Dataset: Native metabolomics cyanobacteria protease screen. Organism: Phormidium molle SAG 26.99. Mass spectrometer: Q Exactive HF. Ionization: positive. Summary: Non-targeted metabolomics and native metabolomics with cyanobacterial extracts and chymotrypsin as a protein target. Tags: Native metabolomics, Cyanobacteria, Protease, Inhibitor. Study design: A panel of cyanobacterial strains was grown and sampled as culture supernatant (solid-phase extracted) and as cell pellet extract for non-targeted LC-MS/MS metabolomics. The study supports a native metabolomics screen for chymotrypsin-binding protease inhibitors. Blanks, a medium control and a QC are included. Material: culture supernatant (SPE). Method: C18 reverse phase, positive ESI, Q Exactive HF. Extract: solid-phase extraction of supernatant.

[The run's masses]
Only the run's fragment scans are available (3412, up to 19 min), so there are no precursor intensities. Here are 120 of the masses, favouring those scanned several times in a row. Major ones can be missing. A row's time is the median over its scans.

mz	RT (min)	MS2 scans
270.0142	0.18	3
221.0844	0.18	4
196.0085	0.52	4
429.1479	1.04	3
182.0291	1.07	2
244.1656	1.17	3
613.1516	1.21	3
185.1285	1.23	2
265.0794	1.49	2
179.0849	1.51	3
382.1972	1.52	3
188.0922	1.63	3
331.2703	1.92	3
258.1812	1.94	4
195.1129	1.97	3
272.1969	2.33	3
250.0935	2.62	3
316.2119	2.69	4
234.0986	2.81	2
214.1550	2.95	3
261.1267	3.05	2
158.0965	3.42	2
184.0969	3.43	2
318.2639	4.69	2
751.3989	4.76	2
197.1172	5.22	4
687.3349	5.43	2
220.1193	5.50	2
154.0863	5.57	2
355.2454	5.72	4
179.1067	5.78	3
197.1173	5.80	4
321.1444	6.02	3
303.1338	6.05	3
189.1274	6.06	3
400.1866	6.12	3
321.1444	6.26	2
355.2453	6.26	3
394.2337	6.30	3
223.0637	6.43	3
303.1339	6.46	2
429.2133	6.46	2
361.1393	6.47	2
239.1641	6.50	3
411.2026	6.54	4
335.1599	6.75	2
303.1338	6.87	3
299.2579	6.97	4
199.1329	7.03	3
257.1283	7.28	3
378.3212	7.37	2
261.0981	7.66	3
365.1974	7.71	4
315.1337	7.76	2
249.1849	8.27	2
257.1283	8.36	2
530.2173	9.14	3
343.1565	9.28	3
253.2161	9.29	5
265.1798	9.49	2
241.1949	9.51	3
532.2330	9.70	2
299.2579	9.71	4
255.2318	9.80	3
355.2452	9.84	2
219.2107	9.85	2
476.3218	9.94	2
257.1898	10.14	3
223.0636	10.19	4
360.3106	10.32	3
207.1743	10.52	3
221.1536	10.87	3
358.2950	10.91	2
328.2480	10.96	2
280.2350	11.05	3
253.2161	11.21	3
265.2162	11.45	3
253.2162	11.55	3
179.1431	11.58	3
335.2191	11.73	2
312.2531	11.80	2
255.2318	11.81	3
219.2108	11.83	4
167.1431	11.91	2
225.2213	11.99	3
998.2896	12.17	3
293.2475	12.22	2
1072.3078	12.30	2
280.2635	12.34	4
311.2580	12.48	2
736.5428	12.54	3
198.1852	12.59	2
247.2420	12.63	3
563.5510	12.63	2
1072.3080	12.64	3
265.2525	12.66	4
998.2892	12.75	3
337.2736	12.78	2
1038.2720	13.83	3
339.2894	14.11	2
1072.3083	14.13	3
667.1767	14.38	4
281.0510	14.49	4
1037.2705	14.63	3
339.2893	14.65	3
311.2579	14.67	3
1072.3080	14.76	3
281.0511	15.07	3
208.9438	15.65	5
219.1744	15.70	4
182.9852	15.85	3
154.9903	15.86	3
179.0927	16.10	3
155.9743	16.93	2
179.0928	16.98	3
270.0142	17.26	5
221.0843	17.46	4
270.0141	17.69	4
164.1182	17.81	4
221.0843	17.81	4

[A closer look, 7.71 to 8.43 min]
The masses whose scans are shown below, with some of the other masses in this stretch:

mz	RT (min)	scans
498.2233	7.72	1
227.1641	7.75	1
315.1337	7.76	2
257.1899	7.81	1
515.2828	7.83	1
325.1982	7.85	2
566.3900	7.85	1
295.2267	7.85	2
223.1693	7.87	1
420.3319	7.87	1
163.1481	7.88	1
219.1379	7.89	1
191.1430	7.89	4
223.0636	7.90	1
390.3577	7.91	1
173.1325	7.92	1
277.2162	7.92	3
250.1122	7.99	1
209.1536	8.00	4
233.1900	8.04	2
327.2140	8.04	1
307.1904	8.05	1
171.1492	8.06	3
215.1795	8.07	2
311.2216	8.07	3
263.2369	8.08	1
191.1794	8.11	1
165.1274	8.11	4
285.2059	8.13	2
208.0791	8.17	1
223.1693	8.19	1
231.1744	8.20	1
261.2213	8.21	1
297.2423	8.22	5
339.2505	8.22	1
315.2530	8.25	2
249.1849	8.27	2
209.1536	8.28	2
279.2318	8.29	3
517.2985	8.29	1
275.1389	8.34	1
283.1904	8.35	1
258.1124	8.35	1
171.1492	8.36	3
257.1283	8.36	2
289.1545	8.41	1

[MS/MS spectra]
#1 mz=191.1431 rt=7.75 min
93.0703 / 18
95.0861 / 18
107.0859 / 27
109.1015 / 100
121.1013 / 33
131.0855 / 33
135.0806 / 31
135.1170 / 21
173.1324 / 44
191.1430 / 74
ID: Ion formula C13H19O+; adduct and structure open. (p = 1.00).
Peak assignments: 93.0703 C7H9+ (C6H10O lost) | 95.0861 C7H11+ (C6H8O lost) | 107.0859 C8H11+ (C5H8O lost) | 109.1015 C8H13+ (C5H6O lost) | 121.1013 C9H13+ (C4H6O lost) | 131.0855 C10H11+ (C3H8O lost) | 135.0806 C9H11O+ (C4H8 lost) | 135.1170 C10H15+ (C3H4O lost) | 173.1324 C13H17+ (H2O lost) | 191.1430 C13H19O+ (precursor)

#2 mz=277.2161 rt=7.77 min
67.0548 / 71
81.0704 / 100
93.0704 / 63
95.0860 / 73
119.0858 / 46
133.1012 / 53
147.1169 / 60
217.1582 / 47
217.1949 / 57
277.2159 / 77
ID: Ion formula C18H29O2+; adduct and structure open. (p = 1.00).
Peak assignments: 67.0548 C5H7+ | 81.0704 C6H9+ | 93.0704 C7H9+ | 95.0860 C7H11+ | 119.0858 C9H11+ | 133.1012 C10H13+ | 147.1169 C11H15+ | 217.1949 C16H25+ (C2H4O2 lost) | 277.2159 C18H29O2+ (precursor)

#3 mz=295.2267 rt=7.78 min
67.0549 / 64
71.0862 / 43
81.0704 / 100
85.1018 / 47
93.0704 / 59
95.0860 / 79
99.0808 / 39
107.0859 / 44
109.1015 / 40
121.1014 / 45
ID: Ion formula C18H31O3+; adduct and structure open. (p = 1.00).
Peak assignments: 67.0549 C5H7+ | 71.0862 C5H11+ | 81.0704 C6H9+ | 85.1018 C6H13+ | 93.0704 C7H9+ | 95.0860 C7H11+ | 99.0808 C6H11O+ | 107.0859 C8H11+ | 109.1015 C8H13+ | 121.1014 C9H13+

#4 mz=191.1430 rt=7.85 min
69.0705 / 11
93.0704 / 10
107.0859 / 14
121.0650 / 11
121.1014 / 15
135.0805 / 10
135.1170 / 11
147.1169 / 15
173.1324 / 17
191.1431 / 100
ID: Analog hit: b-Caryophyllene oxide | C=C1CCC2OC2(C)CCC2C1CC2(C)C | [M+H]+ | delta -30.0470 | -C2H6. (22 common, 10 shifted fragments) That gives C13H18O ([M+H]+). The formula is firmer than the structure.
Peak assignments: 69.0705 C5H9+ | 93.0704 C7H9+ (C6H10O lost) | 107.0859 C8H11+ (C5H8O lost) | 121.0650 C8H9O+ (C5H10 lost) | 121.1014 C9H13+ (C4H6O lost) | 135.0805 C9H11O+ (C4H8 lost) | 135.1170 C10H15+ (C3H4O lost) | 147.1169 C11H15+ (C2H4O lost) | 173.1324 C13H17+ (H2O lost) | 191.1431 C13H19O+ (precursor)

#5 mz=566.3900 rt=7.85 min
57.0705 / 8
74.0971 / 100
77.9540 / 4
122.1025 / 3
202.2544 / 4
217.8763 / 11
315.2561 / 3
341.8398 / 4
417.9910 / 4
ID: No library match. Ranked ion formulas (unconfirmed): C28H56NO10+, score 0.46. Fragments with one fitting formula: 74.0971 C4H12N+, 57.0705 C4H9+.

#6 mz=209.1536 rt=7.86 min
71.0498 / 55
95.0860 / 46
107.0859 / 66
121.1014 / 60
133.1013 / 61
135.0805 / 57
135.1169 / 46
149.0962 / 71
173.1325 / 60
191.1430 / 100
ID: Ion formula C13H21O2+; adduct and structure open. (p = 1.00).
Peak assignments: 71.0498 C4H7O+ | 95.0860 C7H11+ | 107.0859 C8H11+ | 121.1014 C9H13+ (C4H8O2 lost) | 133.1013 C10H13+ (C3H8O2 lost) | 135.0805 C9H11O+ (C4H10O lost) | 135.1169 C10H15+ (C3H6O2 lost) | 149.0962 C10H13O+ (C3H8O lost) | 173.1325 C13H17+ (2 H2O lost) | 191.1430 C13H19O+ (H2O lost)

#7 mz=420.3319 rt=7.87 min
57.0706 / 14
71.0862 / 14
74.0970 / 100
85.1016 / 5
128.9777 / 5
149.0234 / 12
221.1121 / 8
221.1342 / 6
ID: Best ion formula, uncertain: C22H46NO6+. (p = 0.68).
Peak assignments: 57.0706 C4H9+ | 71.0862 C5H11+ | 74.0970 C4H12N+ | 85.1016 C6H13+

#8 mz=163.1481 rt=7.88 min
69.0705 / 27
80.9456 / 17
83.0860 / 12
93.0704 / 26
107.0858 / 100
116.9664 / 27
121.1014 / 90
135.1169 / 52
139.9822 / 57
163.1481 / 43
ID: Ion formula C12H19+; adduct and structure open. (p = 0.96).
Peak assignments: 69.0705 C5H9+ (C7H10 lost) | 83.0860 C6H11+ (C6H8 lost) | 93.0704 C7H9+ (C5H10 lost) | 107.0858 C8H11+ (C4H8 lost) | 121.1014 C9H13+ (C3H6 lost) | 135.1169 C10H15+ (C2H4 lost) | 163.1481 C12H19+ (precursor)

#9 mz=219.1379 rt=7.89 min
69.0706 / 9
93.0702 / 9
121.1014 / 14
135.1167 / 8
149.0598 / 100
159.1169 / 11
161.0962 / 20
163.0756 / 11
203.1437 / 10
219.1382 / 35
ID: Ion formula C14H19O2+; adduct and structure open. (p = 1.00).
Peak assignments: 69.0706 C5H9+ | 93.0702 C7H9+ | 121.1014 C9H13+ (C5H6O2 lost) | 135.1167 C10H15+ (C4H4O2 lost) | 149.0598 C9H9O2+ (C5H10 lost) | 159.1169 C12H15+ (C2H4O2 lost) | 161.0962 C11H13O+ (C3H6O lost) | 163.0756 C10H11O2+ (C4H8 lost) | 219.1382 C14H19O2+ (precursor)

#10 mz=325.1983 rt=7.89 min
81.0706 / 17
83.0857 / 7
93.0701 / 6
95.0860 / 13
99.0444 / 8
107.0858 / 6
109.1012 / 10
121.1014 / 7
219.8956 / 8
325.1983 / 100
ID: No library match. Formula: undetermined. Fragments with one fitting formula: 121.1014 C9H13+, 109.1012 C8H13+, 107.0858 C8H11+, 99.0444 C5H7O2+, 95.0860 C7H11+, 93.0701 C7H9+, 83.0857 C6H11+.

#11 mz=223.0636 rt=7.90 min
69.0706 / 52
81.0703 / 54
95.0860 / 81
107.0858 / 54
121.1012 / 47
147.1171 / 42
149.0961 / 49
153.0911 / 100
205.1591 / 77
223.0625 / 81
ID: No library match. Formula: undetermined. Fragments with one fitting formula: 107.0858 C8H11+, 95.0860 C7H11+, 81.0703 C6H9+.

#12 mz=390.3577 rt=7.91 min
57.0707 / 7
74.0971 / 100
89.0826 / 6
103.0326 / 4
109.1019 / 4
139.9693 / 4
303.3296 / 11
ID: Best ion formula, uncertain: C22H48NO4+. (p = 0.75).
Peak assignments: 57.0707 C4H9+ | 109.1019 C8H13+

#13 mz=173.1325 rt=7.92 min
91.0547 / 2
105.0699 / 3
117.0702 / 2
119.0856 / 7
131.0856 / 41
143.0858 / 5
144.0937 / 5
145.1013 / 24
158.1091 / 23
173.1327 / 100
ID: Ion formula C13H17+; adduct and structure open. (p = 1.00).
Peak assignments: 91.0547 C7H7+ (C6H10 lost) | 105.0699 C8H9+ (C5H8 lost) | 117.0702 C9H9+ (C4H8 lost) | 119.0856 C9H11+ (C4H6 lost) | 131.0856 C10H11+ (C3H6 lost) | 143.0858 C11H11+ (C2H6 lost) | 144.0937 C11H12+• | 145.1013 C11H13+ (C2H4 lost) | 158.1091 C12H14+• | 173.1327 C13H17+ (precursor)

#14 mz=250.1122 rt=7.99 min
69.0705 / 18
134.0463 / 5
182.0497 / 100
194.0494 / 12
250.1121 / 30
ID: Tentatively N-(3-methylbut-2-enyl)-2-methylsulfanyl-7H-purin-6-amine, CSc1nc(NCC=C(C)C)c2[nH]cnc2n1 (C11H15N5S, [M+H]+). (p = 0.62).
Peak assignments: 69.0705 C5H9+ | 134.0463 C5H4N5+ | 182.0497 C6H8N5S+ (C5H8 lost) | 194.0494 C7H8N5S+ (C4H8 lost) | 250.1121 C11H16N5S+ (precursor)
Ranked candidates for C11H15N5S [M+H]+: N-(3-methylbut-2-enyl)-2-methylsulfanyl-7H-purin-6-amine, CSc1nc(NCC=C(C)C)c2[nH]cnc2n1 (0.62) | none of these (0.38)

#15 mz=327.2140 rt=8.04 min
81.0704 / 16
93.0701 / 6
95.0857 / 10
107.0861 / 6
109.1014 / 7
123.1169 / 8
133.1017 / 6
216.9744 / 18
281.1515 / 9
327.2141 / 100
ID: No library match. Formula: undetermined. Fragments with one fitting formula: 133.1017 C10H13+, 123.1169 C9H15+, 109.1014 C8H13+, 107.0861 C8H11+, 95.0857 C7H11+, 93.0701 C7H9+, 81.0704 C6H9+.

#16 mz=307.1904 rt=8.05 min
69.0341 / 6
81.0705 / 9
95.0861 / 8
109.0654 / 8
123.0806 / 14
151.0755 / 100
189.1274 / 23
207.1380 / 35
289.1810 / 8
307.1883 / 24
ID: Ion formula C18H27O4+; adduct and structure open. (p = 0.97).
Peak assignments: 69.0341 C4H5O+ | 81.0705 C6H9+ | 95.0861 C7H11+ | 109.0654 C7H9O+ | 123.0806 C8H11O+ | 151.0755 C9H11O2+ | 189.1274 C13H17O+ | 207.1380 C13H19O2+ | 289.1810 C18H25O3+ (H2O lost) | 307.1883 C18H27O4+ (precursor)

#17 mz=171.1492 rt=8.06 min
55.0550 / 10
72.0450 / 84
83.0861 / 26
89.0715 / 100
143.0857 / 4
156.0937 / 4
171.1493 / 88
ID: Ion C9H19N2O+, likely [M+H]+ of C9H18N2O; structure open. (p = 0.90).
Peak assignments: 55.0550 C4H7+ | 72.0450 C3H6NO+ (C6H13N lost) | 83.0861 C6H11+ (C3H8N2O lost) | 89.0715 C3H9N2O+ (C6H10 lost) | 171.1493 C9H19N2O+ (precursor)
Ranked candidates for C9H18N2O [M+H]+: 3-Cyclohexyl-1,1-dimethylurea, CN(C)C(=O)NC1CCCCC1 (0.28) | none of these (0.72)

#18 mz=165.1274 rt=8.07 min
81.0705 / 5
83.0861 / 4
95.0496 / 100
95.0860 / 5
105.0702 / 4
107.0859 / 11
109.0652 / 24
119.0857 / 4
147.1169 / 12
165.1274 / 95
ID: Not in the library, but it fragments like Cashmeran (CC1C(C)(C)C2=C(C(=O)CCC2)C1(C)C) offset by -42.0470 = -C3H6. (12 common, 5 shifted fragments) That gives C11H16O ([M+H]+). The scaffold is a hypothesis.
Peak assignments: 81.0705 C6H9+ (C5H8O lost) | 83.0861 C6H11+ (C5H6O lost) | 95.0496 C6H7O+ (C5H10 lost) | 95.0860 C7H11+ (C4H6O lost) | 105.0702 C8H9+ (C3H8O lost) | 107.0859 C8H11+ (C3H6O lost) | 109.0652 C7H9O+ (C4H8 lost) | 119.0857 C9H11+ (C2H6O lost) | 147.1169 C11H15+ (H2O lost) | 165.1274 C11H17O+ (precursor)

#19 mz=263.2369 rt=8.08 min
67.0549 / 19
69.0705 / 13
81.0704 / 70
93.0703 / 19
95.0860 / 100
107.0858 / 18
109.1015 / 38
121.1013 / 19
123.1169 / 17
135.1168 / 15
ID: Ion formula C18H31O+; adduct and structure open. (p = 1.00). Class: Fatty Acyls.
Peak assignments: 67.0549 C5H7+ | 69.0705 C5H9+ | 81.0704 C6H9+ | 93.0703 C7H9+ | 95.0860 C7H11+ | 107.0858 C8H11+ | 109.1015 C8H13+ | 121.1013 C9H13+ | 123.1169 C9H15+ | 135.1168 C10H15+

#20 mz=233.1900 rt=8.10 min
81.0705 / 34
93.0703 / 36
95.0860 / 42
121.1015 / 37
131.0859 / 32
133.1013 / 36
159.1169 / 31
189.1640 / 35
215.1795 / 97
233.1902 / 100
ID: Ion formula C16H25O+; adduct and structure open. (p = 1.00).
Peak assignments: 81.0705 C6H9+ | 93.0703 C7H9+ | 95.0860 C7H11+ | 121.1015 C9H13+ | 131.0859 C10H11+ | 133.1013 C10H13+ | 159.1169 C12H15+ (C4H10O lost) | 189.1640 C14H21+ (C2H4O lost) | 215.1795 C16H23+ (H2O lost) | 233.1902 C16H25O+ (precursor)

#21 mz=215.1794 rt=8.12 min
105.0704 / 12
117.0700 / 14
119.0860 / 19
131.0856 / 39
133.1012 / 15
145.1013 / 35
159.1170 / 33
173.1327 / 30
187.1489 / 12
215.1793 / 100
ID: Ion formula C16H23+; adduct and structure open. (p = 1.00).
Peak assignments: 105.0704 C8H9+ | 117.0700 C9H9+ (C7H14 lost) | 119.0860 C9H11+ (C7H12 lost) | 131.0856 C10H11+ (C6H12 lost) | 133.1012 C10H13+ (C6H10 lost) | 145.1013 C11H13+ (C5H10 lost) | 159.1170 C12H15+ (C4H8 lost) | 173.1327 C13H17+ (C3H6 lost) | 187.1489 C14H19+ (C2H4 lost) | 215.1793 C16H23+ (precursor)

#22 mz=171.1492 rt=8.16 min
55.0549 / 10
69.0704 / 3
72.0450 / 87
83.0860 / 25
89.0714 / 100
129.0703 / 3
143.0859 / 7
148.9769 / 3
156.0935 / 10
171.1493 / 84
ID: Ion C9H19N2O+, likely [M+H]+ of C9H18N2O; structure open. (p = 0.89).
Peak assignments: 55.0549 C4H7+ | 72.0450 C3H6NO+ (C6H13N lost) | 83.0860 C6H11+ (C3H8N2O lost) | 89.0714 C3H9N2O+ (C6H10 lost) | 171.1493 C9H19N2O+ (precursor)
Ranked candidates for C9H18N2O [M+H]+: 3-Cyclohexyl-1,1-dimethylurea, CN(C)C(=O)NC1CCCCC1 (0.28) | none of these (0.72)

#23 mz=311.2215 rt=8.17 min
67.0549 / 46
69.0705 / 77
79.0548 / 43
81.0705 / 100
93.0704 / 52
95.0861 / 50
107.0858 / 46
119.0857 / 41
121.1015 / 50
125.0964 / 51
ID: Ion formula C18H31O4+; adduct and structure open. (p = 0.96).
Peak assignments: 67.0549 C5H7+ | 69.0705 C5H9+ | 79.0548 C6H7+ | 81.0705 C6H9+ | 93.0704 C7H9+ | 95.0861 C7H11+ | 107.0858 C8H11+ | 119.0857 C9H11+ | 121.1015 C9H13+ | 125.0964 C8H13O+

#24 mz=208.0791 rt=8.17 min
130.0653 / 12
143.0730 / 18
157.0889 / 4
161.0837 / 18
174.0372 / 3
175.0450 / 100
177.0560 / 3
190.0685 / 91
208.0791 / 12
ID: Ion C11H14NOS+, likely [M+H]+ of C11H13NOS; structure open. (p = 0.97). Class: Indoles and derivatives.
Peak assignments: 130.0653 C9H8N+ (C2H6OS lost) | 143.0730 C10H9N+• | 161.0837 C10H11NO+• | 175.0450 C10H9NS+• | 190.0685 C11H12NS+ (H2O lost) | 208.0791 C11H14NOS+ (precursor)
Ranked candidates for C11H13NOS [M+H]+: CSc1ccc2[nH]cc(CCO)c2c1 (in silico) (0.12) | CSc1cccc2[nH]cc(CCO)c12 (in silico) (0.04) | none of these (0.84)

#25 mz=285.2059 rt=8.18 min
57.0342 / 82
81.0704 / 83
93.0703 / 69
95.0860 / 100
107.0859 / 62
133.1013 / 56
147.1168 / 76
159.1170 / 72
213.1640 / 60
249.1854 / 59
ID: Ion formula C16H29O4+; adduct and structure open. (p = 1.00).
Peak assignments: 57.0342 C3H5O+ | 81.0704 C6H9+ | 93.0703 C7H9+ | 95.0860 C7H11+ | 107.0859 C8H11+ | 133.1013 C10H13+ | 147.1168 C11H15+ | 213.1640 C16H21+ | 249.1854 C16H25O2+ (2 H2O lost)

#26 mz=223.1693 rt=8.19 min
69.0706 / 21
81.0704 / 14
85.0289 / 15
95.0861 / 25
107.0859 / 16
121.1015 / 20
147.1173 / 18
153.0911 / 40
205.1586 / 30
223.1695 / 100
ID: Ion C14H23O2+, likely [M+H]+ of C14H22O2; structure open. (p = 0.97).
Peak assignments: 69.0706 C5H9+ | 81.0704 C6H9+ | 85.0289 C4H5O2+ | 95.0861 C7H11+ | 107.0859 C8H11+ | 121.1015 C9H13+ | 147.1173 C11H15+ (C3H8O2 lost) | 153.0911 C9H13O2+ (C5H10 lost) | 205.1586 C14H21O+ (H2O lost) | 223.1695 C14H23O2+ (precursor)
Ranked candidates for C14H22O2 [M+H]+: CC1(C)CCCC2(C)C(=O)C(=CO)CCC12 (0.20) | CC1(C)CCCC2(C)C(=CO)C(=O)CCC12 (0.11) | CC1(C)CCCC2(C)C1CC(=O)C1(C)OC12 (0.07) | COC1=CC(=O)CC2C(C)(C)CCCC12C (0.04) | CC1(C)CCCC2(C)C(C(=O)O)=CCCC12 (0.03) | none of these (0.55)

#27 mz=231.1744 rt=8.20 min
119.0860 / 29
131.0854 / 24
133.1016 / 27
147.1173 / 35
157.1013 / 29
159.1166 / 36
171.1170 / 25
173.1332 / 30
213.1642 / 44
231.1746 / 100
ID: Ion formula C16H23O+; adduct and structure open. (p = 1.00).
Peak assignments: 119.0860 C9H11+ | 131.0854 C10H11+ | 133.1016 C10H13+ (C6H10O lost) | 147.1173 C11H15+ (C5H8O lost) | 157.1013 C12H13+ (C4H10O lost) | 159.1166 C12H15+ (C4H8O lost) | 171.1170 C13H15+ (C3H8O lost) | 173.1332 C13H17+ (C3H6O lost) | 213.1642 C16H21+ (H2O lost) | 231.1746 C16H23O+ (precursor)

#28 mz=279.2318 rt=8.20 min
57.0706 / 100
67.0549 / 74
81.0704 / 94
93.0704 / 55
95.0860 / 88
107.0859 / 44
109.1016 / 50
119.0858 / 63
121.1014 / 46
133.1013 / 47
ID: Ion formula C18H31O2+; adduct and structure open. (p = 1.00). Class: Fatty Acyls.
Peak assignments: 57.0706 C4H9+ | 67.0549 C5H7+ | 81.0704 C6H9+ | 93.0704 C7H9+ | 95.0860 C7H11+ | 107.0859 C8H11+ | 109.1016 C8H13+ | 119.0858 C9H11+ | 121.1014 C9H13+ | 133.1013 C10H13+

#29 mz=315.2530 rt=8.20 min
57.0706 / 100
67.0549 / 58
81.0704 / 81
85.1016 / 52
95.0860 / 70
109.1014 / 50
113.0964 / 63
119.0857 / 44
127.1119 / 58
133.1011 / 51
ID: A weak lead: FA 18:1;O2, C18H34O4, [M+H]+. (p = 0.65).
Peak assignments: 57.0706 C4H9+ | 67.0549 C5H7+ | 81.0704 C6H9+ | 85.1016 C6H13+ | 95.0860 C7H11+ | 109.1014 C8H13+ | 113.0964 C7H13O+ | 119.0857 C9H11+ | 127.1119 C8H15O+ | 133.1011 C10H13+

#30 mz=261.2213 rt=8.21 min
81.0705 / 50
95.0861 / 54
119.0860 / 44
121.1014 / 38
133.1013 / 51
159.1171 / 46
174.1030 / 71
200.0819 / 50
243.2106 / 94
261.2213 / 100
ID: Ion formula C18H29O+; adduct and structure open. (p = 1.00). Class: Fatty Acyls.
Peak assignments: 81.0705 C6H9+ | 95.0861 C7H11+ | 119.0860 C9H11+ | 121.1014 C9H13+ | 133.1013 C10H13+ | 159.1171 C12H15+ | 243.2106 C18H27+ (H2O lost) | 261.2213 C18H29O+ (precursor)

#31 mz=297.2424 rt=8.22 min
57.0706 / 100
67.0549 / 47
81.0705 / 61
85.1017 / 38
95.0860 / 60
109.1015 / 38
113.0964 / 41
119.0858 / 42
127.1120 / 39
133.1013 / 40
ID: A weak lead: FA 18:1;O2, C18H34O4, [M+H-H2O]+. (p = 0.52).
Peak assignments: 57.0706 C4H9+ | 67.0549 C5H7+ | 81.0705 C6H9+ | 85.1017 C6H13+ | 95.0860 C7H11+ | 109.1015 C8H13+ | 113.0964 C7H13O+ | 119.0858 C9H11+ | 127.1120 C8H15O+ | 133.1013 C10H13+

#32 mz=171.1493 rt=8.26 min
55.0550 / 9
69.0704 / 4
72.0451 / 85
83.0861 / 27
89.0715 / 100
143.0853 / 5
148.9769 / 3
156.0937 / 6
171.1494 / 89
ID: Ion C9H19N2O+, likely [M+H]+ of C9H18N2O; structure open. (p = 0.90).
Peak assignments: 55.0550 C4H7+ | 72.0451 C3H6NO+ (C6H13N lost) | 83.0861 C6H11+ (C3H8N2O lost) | 89.0715 C3H9N2O+ (C6H10 lost) | 171.1494 C9H19N2O+ (precursor)
Ranked candidates for C9H18N2O [M+H]+: 3-Cyclohexyl-1,1-dimethylurea, CN(C)C(=O)NC1CCCCC1 (0.28) | none of these (0.72)

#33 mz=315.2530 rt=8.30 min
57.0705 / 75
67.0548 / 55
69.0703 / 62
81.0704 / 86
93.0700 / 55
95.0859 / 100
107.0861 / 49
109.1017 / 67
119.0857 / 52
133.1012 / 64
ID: A weak lead: FA 18:1;O2, C18H34O4, [M+H]+. (p = 0.55).
Peak assignments: 57.0705 C4H9+ | 67.0548 C5H7+ | 69.0703 C5H9+ | 81.0704 C6H9+ | 93.0700 C7H9+ | 95.0859 C7H11+ | 107.0861 C8H11+ | 109.1017 C8H13+ | 119.0857 C9H11+ | 133.1012 C10H13+

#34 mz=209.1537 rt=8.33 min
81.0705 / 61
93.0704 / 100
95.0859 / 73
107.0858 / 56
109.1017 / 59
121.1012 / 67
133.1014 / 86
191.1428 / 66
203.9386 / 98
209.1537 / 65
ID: Ion C13H21O2+, likely [M+H]+ of C13H20O2; structure open. (p = 0.84).
Peak assignments: 81.0705 C6H9+ | 93.0704 C7H9+ | 95.0859 C7H11+ | 107.0858 C8H11+ | 109.1017 C8H13+ | 121.1012 C9H13+ (C4H8O2 lost) | 133.1014 C10H13+ (C3H8O2 lost) | 191.1428 C13H19O+ (H2O lost) | 209.1537 C13H21O2+ (precursor)
Ranked candidates for C13H20O2 [M+H]+: CC(=O)C=CC12OC1(C)CCCC2(C)C (0.13) | 2,6-dimethyl-10-oxoundeca-3,6-dienal, CC(=O)CCC=C(C)CC=CC(C)C=O (0.04) | none of these (0.83)

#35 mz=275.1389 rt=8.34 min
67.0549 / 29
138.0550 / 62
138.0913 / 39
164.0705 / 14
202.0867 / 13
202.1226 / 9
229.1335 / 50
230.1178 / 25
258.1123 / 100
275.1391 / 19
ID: Ion C15H19N2O3+, likely [M+H]+ of C15H18N2O3; structure open. (p = 0.80).
Peak assignments: 67.0549 C5H7+ | 138.0550 C7H8NO2+ | 138.0913 C8H12NO+ | 164.0705 C9H10NO2+ | 202.0867 C12H12NO2+ (C3H7NO lost) | 202.1226 C13H16NO+ (C2H3NO2 lost) | 229.1335 C14H17N2O+ (CH2O2 lost) | 230.1178 C14H16NO2+ (CH3NO lost) | 258.1123 C15H16NO3+ (NH3 lost) | 275.1391 C15H19N2O3+ (precursor)

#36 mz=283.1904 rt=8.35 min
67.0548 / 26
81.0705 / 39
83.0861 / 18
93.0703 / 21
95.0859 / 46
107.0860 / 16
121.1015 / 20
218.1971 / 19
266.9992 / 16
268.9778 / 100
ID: Ion formula C16H27O4+; adduct and structure open. (p = 0.98).
Peak assignments: 67.0548 C5H7+ | 81.0705 C6H9+ | 83.0861 C6H11+ | 93.0703 C7H9+ | 95.0859 C7H11+ | 107.0860 C8H11+ | 121.1015 C9H13+

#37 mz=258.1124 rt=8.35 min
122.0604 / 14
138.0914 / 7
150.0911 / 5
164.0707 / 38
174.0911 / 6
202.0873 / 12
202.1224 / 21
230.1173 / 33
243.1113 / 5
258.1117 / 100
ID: Appears at about the same time as scan 35, and together they fit one molecule, C15H18N2O3, as [M+H]+ there and [M+H-NH3]+ here. That would make the ion C15H16NO3+.
Peak assignments: 122.0604 C7H8NO+ | 138.0914 C8H12NO+ | 150.0911 C9H12NO+ | 164.0707 C9H10NO2+ (C6H6O lost) | 174.0911 C11H12NO+ (C4H4O2 lost) | 202.0873 C12H12NO2+ (C3H4O lost) | 202.1224 C13H16NO+ (C2O2 lost) | 230.1173 C14H16NO2+ (CO lost) | 258.1117 C15H16NO3+ (precursor)

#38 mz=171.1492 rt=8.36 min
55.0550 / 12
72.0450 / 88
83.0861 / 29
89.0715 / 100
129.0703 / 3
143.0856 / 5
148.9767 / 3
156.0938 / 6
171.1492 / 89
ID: Ion C9H19N2O+, likely [M+H]+ of C9H18N2O; structure open. (p = 0.90).
Peak assignments: 55.0550 C4H7+ | 72.0450 C3H6NO+ (C6H13N lost) | 83.0861 C6H11+ (C3H8N2O lost) | 89.0715 C3H9N2O+ (C6H10 lost) | 171.1492 C9H19N2O+ (precursor)
Ranked candidates for C9H18N2O [M+H]+: 3-Cyclohexyl-1,1-dimethylurea, CN(C)C(=O)NC1CCCCC1 (0.28) | none of these (0.72)

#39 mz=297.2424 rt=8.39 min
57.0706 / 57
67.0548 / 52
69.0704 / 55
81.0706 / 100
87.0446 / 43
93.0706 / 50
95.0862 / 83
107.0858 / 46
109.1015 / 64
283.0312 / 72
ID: A weak lead: FA 18:1;O2, C18H34O4, [M+H-H2O]+. (p = 0.53).
Peak assignments: 57.0706 C4H9+ | 67.0548 C5H7+ | 69.0704 C5H9+ | 81.0706 C6H9+ | 87.0446 C4H7O2+ | 93.0706 C7H9+ | 95.0862 C7H11+ | 107.0858 C8H11+ | 109.1015 C8H13+

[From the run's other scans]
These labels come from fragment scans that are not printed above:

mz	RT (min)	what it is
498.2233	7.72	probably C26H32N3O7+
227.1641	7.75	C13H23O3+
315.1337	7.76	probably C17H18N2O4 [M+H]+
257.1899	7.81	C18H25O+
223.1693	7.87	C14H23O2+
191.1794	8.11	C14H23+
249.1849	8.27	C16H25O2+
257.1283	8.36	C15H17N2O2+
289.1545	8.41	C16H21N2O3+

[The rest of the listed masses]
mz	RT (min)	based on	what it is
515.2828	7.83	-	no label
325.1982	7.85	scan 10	no label
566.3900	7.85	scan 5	no label
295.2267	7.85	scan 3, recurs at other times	C18H31O3+ (perhaps background, or a peak's tail)
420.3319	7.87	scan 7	tentatively C22H46NO6+
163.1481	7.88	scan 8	C12H19+
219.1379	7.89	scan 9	C14H19O2+
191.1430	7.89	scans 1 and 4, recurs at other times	probably C13H18O [M+H]+ (perhaps background, or a peak's tail)
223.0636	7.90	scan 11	no label
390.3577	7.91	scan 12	tentatively C22H48NO4+
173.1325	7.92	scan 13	C13H17+
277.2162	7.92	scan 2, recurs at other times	C18H29O2+ (perhaps background, or a peak's tail)
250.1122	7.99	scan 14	tentatively N-(3-methylbut-2-enyl)-2-methylsulfanyl-7H-purin-6-amine, C11H15N5S [M+H]+
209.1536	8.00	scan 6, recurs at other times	C13H21O2+ (perhaps background, or a peak's tail)
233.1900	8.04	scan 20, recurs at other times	C16H25O+ (perhaps background, or a peak's tail)
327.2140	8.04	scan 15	no label
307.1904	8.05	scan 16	C18H27O4+
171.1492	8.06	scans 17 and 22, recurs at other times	probably C9H18N2O [M+H]+ (perhaps background, or a peak's tail)
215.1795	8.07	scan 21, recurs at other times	C16H23+ (perhaps background, or a peak's tail)
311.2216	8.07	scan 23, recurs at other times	C18H31O4+ (perhaps background, or a peak's tail)
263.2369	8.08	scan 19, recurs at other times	C18H31O+ (perhaps background, or a peak's tail)
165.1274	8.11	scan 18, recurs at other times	probably C11H16O [M+H]+ (perhaps background, or a peak's tail)
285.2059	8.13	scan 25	C16H29O4+
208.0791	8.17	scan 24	probably C11H13NOS [M+H]+
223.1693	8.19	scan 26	probably C14H22O2 [M+H]+
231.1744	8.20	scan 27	C16H23O+
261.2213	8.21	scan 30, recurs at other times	C18H29O+ (perhaps background, or a peak's tail)
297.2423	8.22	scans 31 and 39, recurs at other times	tentatively FA 18:1;O2, C18H34O4 [M+H-H2O]+ (perhaps background, or a peak's tail)
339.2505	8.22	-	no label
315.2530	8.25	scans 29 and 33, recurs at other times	tentatively FA 18:1;O2, C18H34O4 [M+H]+ (perhaps background, or a peak's tail)
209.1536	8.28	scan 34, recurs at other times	probably C13H20O2 [M+H]+ (perhaps background, or a peak's tail)
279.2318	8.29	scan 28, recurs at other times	C18H31O2+ (perhaps background, or a peak's tail)
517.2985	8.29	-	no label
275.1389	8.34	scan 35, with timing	probably [M+NH4]+ of the molecule that gives 258.1124 (C15H15NO3)
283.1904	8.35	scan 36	C16H27O4+
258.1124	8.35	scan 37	probably C15H15NO3 [M+H]+
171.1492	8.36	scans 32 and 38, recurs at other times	probably C9H18N2O [M+H]+ (perhaps background, or a peak's tail)

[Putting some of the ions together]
- At 8.35 min, 2 masses probably come from one molecule, C15H15NO3: 258.1124 [M+H]+ and 275.1389 [M+NH4]+.